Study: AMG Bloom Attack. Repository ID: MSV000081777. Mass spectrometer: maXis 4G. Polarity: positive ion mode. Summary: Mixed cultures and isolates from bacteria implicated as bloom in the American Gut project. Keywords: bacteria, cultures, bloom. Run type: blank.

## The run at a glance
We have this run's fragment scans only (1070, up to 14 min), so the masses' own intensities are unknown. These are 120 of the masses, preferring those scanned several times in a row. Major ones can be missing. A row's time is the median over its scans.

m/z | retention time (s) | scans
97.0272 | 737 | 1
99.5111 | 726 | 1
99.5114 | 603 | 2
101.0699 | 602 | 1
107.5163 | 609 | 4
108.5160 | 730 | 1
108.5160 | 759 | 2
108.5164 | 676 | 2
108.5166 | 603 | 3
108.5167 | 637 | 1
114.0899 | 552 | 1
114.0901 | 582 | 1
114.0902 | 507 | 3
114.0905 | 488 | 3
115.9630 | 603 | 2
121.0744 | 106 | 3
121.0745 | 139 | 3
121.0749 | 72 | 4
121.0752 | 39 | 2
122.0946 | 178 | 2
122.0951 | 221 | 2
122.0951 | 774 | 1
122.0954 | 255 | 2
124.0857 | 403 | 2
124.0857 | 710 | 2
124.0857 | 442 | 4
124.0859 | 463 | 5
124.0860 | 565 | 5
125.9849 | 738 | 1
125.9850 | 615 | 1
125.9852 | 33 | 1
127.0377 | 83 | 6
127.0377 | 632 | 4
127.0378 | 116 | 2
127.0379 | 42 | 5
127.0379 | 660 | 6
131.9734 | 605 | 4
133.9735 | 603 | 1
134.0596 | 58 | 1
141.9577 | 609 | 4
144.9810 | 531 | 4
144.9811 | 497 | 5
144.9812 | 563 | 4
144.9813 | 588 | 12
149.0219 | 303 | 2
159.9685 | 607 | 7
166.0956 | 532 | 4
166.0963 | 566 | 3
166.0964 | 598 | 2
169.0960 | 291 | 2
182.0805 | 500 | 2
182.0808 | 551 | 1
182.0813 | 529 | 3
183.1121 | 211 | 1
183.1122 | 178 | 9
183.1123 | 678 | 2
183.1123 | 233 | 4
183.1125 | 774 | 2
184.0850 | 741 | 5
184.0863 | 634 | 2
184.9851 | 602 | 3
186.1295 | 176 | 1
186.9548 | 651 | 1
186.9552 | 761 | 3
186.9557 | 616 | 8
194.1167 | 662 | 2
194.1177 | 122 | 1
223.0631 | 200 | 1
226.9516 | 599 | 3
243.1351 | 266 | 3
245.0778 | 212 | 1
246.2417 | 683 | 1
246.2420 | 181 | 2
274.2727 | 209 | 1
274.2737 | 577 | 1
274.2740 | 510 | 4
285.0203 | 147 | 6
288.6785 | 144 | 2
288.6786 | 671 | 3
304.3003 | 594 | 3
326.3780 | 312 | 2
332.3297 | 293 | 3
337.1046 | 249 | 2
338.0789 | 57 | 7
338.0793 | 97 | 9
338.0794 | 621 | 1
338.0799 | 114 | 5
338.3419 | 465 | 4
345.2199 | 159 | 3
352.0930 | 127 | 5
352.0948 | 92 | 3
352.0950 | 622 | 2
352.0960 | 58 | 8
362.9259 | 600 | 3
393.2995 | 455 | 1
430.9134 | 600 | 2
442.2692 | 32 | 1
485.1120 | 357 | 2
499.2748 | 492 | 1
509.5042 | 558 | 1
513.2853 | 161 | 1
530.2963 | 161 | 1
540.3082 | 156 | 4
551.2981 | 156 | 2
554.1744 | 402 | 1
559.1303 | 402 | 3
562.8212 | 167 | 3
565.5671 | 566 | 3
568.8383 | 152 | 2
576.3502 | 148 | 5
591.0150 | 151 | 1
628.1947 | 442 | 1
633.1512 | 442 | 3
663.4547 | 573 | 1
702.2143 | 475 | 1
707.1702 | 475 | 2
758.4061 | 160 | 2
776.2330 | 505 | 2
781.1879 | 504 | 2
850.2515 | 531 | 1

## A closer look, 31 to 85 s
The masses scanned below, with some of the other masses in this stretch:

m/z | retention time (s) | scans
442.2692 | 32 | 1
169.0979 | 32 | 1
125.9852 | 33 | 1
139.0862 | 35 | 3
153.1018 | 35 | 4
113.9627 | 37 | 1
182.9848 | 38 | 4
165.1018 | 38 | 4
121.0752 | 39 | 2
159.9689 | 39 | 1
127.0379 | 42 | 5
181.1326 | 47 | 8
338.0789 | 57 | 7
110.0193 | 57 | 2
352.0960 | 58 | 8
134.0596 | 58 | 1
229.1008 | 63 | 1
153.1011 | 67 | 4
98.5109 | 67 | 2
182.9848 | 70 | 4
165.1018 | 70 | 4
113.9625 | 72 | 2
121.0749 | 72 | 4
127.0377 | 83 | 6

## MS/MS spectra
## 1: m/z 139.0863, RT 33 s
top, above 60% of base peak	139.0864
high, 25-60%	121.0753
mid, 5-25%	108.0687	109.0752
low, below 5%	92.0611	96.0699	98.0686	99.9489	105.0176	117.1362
Ion C7H11N2O+, likely [M+H]+ of C7H10N2O; structure open. Estimated probability 0.90.
Peaks:
- 109.0752 C6H9N2+ loss of CH2O
- 121.0753 C7H9N2+ loss of H2O
- 139.0864 precursor
Ranked candidates for C7H10N2O [M+H]+:
- 2-(3-methylpyrazin-2-yl)ethanol, Cc1nccnc1CCO 0.23
- 2-(6-methylpyrazin-2-yl)ethanol, Cc1cncc(CCO)n1 0.21
- 2-(5-methylpyrazin-2-yl)ethanol, Cc1cnc(CCO)cn1 0.05
- 3-(2-methyl-1H-imidazol-5-yl)prop-2-en-1-ol, Cc1ncc(C=CCO)[nH]1 0.03
- something else 0.48

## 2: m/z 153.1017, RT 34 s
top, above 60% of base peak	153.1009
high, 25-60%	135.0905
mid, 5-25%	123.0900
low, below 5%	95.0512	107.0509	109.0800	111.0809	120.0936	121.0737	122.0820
Ion C8H13N2O+, likely [M+H]+ of C8H12N2O; structure open. This scan alone may not settle the call. Estimated probability 0.76.
Peaks:
- 111.0809 C7H11O+ loss of CH2N2
- 123.0900 C7H11N2+ loss of CH2O
- 135.0905 C8H11N2+ loss of H2O
- 153.1009 precursor
Ranked candidates for C8H12N2O [M+H]+:
- CCc1cncc(CCO)n1 (in silico) 0.04
- Cc1cnc(CCO)c(C)n1 (in silico) 0.03
- CCc1cnc(CCO)cn1 (in silico) 0.03
- something else 0.90

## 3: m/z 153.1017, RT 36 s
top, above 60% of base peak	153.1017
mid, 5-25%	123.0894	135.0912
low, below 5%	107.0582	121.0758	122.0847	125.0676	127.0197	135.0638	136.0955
Ion C8H13N2O+, likely [M+H]+ of C8H12N2O; structure open. This scan alone may not settle the call. Estimated probability 0.76.
Peaks:
- 121.0758 C7H9N2+ loss of CH4O
- 135.0912 C8H11N2+ loss of H2O
- 153.1017 precursor
Ranked candidates for C8H12N2O [M+H]+:
- CCc1cncc(CCO)n1 (in silico) 0.04
- Cc1cnc(CCO)c(C)n1 (in silico) 0.03
- CCc1cnc(CCO)cn1 (in silico) 0.03
- something else 0.90

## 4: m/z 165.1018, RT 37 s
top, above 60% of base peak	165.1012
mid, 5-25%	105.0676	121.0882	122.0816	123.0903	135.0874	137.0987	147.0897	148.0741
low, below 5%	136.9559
Ion C9H13N2O+, likely [M+H]+ of C9H12N2O; structure open.

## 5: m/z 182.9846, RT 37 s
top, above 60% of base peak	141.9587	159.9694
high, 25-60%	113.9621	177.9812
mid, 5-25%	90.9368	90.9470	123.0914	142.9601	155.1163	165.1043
Likely inorganic or metal-containing ion. Estimated probability 0.80.

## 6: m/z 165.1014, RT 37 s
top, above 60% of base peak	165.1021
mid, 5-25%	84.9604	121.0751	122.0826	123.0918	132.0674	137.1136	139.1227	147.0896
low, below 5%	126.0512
Best ion formula, uncertain: C9H13N2O+. This scan alone may not settle the call.

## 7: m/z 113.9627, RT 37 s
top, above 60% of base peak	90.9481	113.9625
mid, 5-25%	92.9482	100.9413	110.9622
Likely inorganic or metal-containing ion. This scan alone may not settle the call. Estimated probability 0.74.

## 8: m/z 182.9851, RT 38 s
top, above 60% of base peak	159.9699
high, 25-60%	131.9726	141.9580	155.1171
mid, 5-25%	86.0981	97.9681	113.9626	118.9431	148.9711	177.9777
Likely inorganic or metal-containing ion. This scan alone may not settle the call. Estimated probability 0.78.

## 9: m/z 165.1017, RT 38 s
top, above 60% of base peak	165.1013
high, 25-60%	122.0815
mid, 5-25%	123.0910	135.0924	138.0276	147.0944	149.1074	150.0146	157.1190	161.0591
Best ion formula, uncertain: C9H13N2O+.

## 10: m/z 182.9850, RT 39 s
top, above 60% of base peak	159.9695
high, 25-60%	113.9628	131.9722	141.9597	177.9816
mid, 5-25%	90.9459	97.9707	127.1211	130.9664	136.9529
Likely inorganic or metal-containing ion. This scan alone may not settle the call. Estimated probability 0.78.

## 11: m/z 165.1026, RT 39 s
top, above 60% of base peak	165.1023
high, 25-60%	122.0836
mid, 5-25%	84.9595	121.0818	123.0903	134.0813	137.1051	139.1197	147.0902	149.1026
Ion C9H13N2O+, likely [M+H]+ of C9H12N2O; structure open.

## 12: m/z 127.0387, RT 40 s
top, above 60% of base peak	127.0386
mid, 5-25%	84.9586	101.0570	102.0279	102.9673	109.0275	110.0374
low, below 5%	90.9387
Best ion formula, uncertain: C6H7O3+.

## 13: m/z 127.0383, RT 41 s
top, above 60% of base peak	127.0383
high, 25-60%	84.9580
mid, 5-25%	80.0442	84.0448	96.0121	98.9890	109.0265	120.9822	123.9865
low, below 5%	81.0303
Best ion formula, uncertain: C6H7O3+. This scan alone may not settle the call.

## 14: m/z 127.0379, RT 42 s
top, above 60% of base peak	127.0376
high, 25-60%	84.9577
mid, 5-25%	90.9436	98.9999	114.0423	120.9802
Best ion formula, uncertain: C6H7O3+. This scan alone may not settle the call.

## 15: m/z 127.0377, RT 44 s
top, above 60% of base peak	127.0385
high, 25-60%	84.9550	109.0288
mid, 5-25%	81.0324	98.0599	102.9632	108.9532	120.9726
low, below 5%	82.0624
The ion is C6H7O3+. This scan alone may not settle the call.

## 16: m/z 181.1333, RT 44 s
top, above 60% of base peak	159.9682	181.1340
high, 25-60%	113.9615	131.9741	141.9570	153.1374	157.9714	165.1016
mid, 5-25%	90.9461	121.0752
Best ion formula, uncertain: C10H17N2O+. The call may need more than this one scan. Much of the strong signal is not assigned to this ion.

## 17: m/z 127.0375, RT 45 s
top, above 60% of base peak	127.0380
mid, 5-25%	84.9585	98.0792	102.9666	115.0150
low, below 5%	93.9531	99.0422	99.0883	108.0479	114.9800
Likely inorganic or metal-containing ion. This scan alone may not settle the call. Estimated probability 0.73.

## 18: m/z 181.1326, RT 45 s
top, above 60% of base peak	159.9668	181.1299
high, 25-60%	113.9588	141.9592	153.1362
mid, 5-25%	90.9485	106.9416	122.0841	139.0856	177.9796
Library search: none. No formula scored well. Precursor loses CO to 153.1362, C3H6 to 139.0856.

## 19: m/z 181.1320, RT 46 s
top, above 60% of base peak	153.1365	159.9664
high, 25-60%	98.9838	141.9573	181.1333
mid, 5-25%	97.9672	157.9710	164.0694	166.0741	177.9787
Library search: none. No formula scored well. Precursor loses CO to 153.1365.

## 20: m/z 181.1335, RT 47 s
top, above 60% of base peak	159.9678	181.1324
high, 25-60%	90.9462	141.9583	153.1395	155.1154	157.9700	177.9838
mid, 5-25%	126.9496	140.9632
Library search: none. No formula scored well. Precursor loses CO to 153.1395. Low-mass fragments fit 153.1395 C9H17N2+.

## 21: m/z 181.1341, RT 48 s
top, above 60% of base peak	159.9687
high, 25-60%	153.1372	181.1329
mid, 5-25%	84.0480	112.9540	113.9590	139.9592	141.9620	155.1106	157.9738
Best ion formula, uncertain: C10H17N2O+. The call may need more than this one scan. Much of the strong signal is not assigned to this ion.

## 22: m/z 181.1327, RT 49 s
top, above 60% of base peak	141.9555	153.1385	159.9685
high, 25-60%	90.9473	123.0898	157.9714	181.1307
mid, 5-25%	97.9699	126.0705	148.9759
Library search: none. No formula scored well. Precursor loses CO to 153.1385. Low-mass fragments fit 153.1385 C9H17N2+.

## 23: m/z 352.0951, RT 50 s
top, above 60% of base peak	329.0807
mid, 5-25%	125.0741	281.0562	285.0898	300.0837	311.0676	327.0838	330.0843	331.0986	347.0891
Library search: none. No formula scored well.

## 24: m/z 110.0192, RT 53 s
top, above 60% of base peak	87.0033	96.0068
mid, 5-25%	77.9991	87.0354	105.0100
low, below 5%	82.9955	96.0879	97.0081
Likely inorganic or metal-containing ion. Estimated probability 0.81.

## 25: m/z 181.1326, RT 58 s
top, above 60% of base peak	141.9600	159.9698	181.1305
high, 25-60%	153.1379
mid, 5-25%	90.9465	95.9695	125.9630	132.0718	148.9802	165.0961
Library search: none. No formula scored well. Precursor loses CO to 153.1379.

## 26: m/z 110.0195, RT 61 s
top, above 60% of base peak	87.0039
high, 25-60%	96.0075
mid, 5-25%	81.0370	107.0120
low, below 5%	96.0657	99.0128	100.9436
Likely inorganic or metal-containing ion. This scan alone may not settle the call. Estimated probability 0.90.

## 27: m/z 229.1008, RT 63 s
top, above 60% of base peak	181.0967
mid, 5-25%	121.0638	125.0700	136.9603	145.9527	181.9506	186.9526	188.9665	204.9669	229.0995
The ion is C10H17N2O2S+. This scan alone may not settle the call. Much of the strong signal is not assigned to this ion.

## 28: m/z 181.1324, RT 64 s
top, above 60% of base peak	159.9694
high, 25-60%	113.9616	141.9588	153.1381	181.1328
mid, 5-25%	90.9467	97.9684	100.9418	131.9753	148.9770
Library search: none. No formula scored well. Precursor loses CO to 153.1381.

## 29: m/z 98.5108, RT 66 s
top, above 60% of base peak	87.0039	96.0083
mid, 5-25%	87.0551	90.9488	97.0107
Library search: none. No formula scored well.

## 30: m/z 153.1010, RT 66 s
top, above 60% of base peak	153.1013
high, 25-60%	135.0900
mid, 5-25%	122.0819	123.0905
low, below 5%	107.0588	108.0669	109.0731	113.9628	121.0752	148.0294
Ion C8H13N2O+, likely [M+H]+ of C8H12N2O; structure open. Estimated probability 0.89. Class: Diazines.
Peaks:
- 107.0588 C6H7N2+ loss of C2H6O
- 121.0752 C7H9N2+ loss of CH4O
- 123.0905 C7H11N2+ loss of CH2O
- 135.0900 C8H11N2+ loss of H2O
- 153.1013 precursor
Ranked candidates for C8H12N2O [M+H]+:
- 2-(3,6-dimethylpyrazin-2-yl)ethanol, Cc1cnc(C)c(CCO)n1 0.14
- CCc1cncc(CCO)n1 (in silico) 0.04
- Cc1cnc(CCO)c(C)n1 (in silico) 0.03
- CCc1cnc(CCO)cn1 (in silico) 0.03
- something else 0.76

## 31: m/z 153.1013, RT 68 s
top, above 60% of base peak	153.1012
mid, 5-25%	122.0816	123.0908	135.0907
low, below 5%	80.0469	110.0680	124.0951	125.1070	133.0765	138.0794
Ion C8H13N2O+, likely [M+H]+ of C8H12N2O; structure open. Estimated probability 0.93. Class: Diazines. This scan alone may not settle the call.
Peaks:
- 123.0908 C7H11N2+ loss of CH2O
- 125.1070 C7H13N2+ loss of CO
- 135.0907 C8H11N2+ loss of H2O
- 153.1012 precursor
Ranked candidates for C8H12N2O [M+H]+:
- 2-(3,6-dimethylpyrazin-2-yl)ethanol, Cc1cnc(C)c(CCO)n1 0.18
- Cc1cnc(CCO)c(C)n1 (in silico) 0.05
- 2-(5,6-dimethylpyrazin-2-yl)ethanol, Cc1ncc(CCO)nc1C 0.03
- something else 0.74

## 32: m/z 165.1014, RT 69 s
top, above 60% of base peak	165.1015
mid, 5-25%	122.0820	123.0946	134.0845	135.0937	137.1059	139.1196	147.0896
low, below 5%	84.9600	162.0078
Best ion formula, uncertain: C9H13N2O+. This scan alone may not settle the call.

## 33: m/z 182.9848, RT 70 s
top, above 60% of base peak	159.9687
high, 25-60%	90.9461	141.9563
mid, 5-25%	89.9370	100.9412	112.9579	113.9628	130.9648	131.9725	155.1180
Likely inorganic or metal-containing ion. Estimated probability 0.80.

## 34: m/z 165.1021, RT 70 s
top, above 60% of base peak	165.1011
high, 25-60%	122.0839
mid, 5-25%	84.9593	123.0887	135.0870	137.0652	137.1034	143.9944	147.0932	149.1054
Ion C9H13N2O+, likely [M+H]+ of C9H12N2O; structure open.

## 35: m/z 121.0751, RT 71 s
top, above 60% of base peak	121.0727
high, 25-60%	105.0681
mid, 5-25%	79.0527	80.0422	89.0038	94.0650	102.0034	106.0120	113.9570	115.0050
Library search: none. No formula scored well. Precursor loses HCN to 94.0650. Low-mass fragments fit 94.0650 C6H8N+.

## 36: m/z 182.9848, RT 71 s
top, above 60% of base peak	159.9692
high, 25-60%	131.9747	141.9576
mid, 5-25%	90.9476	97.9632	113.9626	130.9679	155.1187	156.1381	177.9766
Likely inorganic or metal-containing ion. Estimated probability 0.80.

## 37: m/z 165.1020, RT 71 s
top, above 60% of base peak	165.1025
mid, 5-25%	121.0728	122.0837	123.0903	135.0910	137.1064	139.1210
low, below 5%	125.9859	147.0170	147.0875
Ion C9H13N2O+, likely [M+H]+ of C9H12N2O; structure open.

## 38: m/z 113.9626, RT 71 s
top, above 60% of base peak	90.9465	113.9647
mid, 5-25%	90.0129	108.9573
Likely inorganic or metal-containing ion. This scan alone may not settle the call. Estimated probability 0.59.

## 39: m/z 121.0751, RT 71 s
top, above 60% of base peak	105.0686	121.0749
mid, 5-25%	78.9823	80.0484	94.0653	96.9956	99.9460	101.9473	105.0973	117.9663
Best ion formula, uncertain: C7H9N2+. Possibly formed in the source.

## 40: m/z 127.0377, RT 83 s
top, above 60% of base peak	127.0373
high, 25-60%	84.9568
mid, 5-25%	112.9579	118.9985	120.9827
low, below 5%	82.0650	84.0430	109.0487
Best ion formula, uncertain: C6H7O3+. This scan alone may not settle the call.

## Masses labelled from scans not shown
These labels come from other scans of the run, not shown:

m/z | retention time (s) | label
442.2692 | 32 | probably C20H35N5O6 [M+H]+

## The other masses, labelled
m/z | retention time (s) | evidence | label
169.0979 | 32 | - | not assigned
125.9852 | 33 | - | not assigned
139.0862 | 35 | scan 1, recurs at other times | probably C7H10N2O [M+H]+ (perhaps background, or a peak's tail)
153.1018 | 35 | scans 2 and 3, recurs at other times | probably C8H12N2O [M+H]+ (perhaps background, or a peak's tail)
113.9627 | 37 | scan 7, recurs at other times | probably an inorganic or metal-containing ion (perhaps background, or a peak's tail)
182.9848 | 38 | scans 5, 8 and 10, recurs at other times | probably an inorganic or metal-containing ion (perhaps background, or a peak's tail)
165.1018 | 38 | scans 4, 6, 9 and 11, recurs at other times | probably C9H12N2O [M+H]+ (perhaps background, or a peak's tail)
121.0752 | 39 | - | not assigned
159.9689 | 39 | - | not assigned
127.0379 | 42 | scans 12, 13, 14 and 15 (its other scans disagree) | tentatively C6H7O3+
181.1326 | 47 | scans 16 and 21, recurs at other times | tentatively C10H17N2O+ (the spectrum may be mixed) (perhaps background, or a peak's tail)
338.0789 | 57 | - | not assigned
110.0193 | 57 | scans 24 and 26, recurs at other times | probably an inorganic or metal-containing ion (perhaps background, or a peak's tail)
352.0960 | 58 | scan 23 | not assigned
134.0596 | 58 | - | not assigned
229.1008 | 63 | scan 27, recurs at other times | probably C10H17N2O2S+ (the spectrum may be mixed) (perhaps background, or a peak's tail)
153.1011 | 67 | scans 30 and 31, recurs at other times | probably C8H12N2O [M+H]+ (perhaps background, or a peak's tail)
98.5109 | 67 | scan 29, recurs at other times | not assigned (perhaps background, or a peak's tail)
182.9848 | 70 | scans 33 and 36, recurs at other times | probably an inorganic or metal-containing ion (perhaps background, or a peak's tail)
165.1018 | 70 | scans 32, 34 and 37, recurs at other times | probably C9H12N2O [M+H]+ (perhaps background, or a peak's tail)
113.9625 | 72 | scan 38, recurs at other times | probably an inorganic or metal-containing ion (perhaps background, or a peak's tail)
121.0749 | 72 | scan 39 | tentatively C7H9N2+
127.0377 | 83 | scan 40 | tentatively C6H7O3+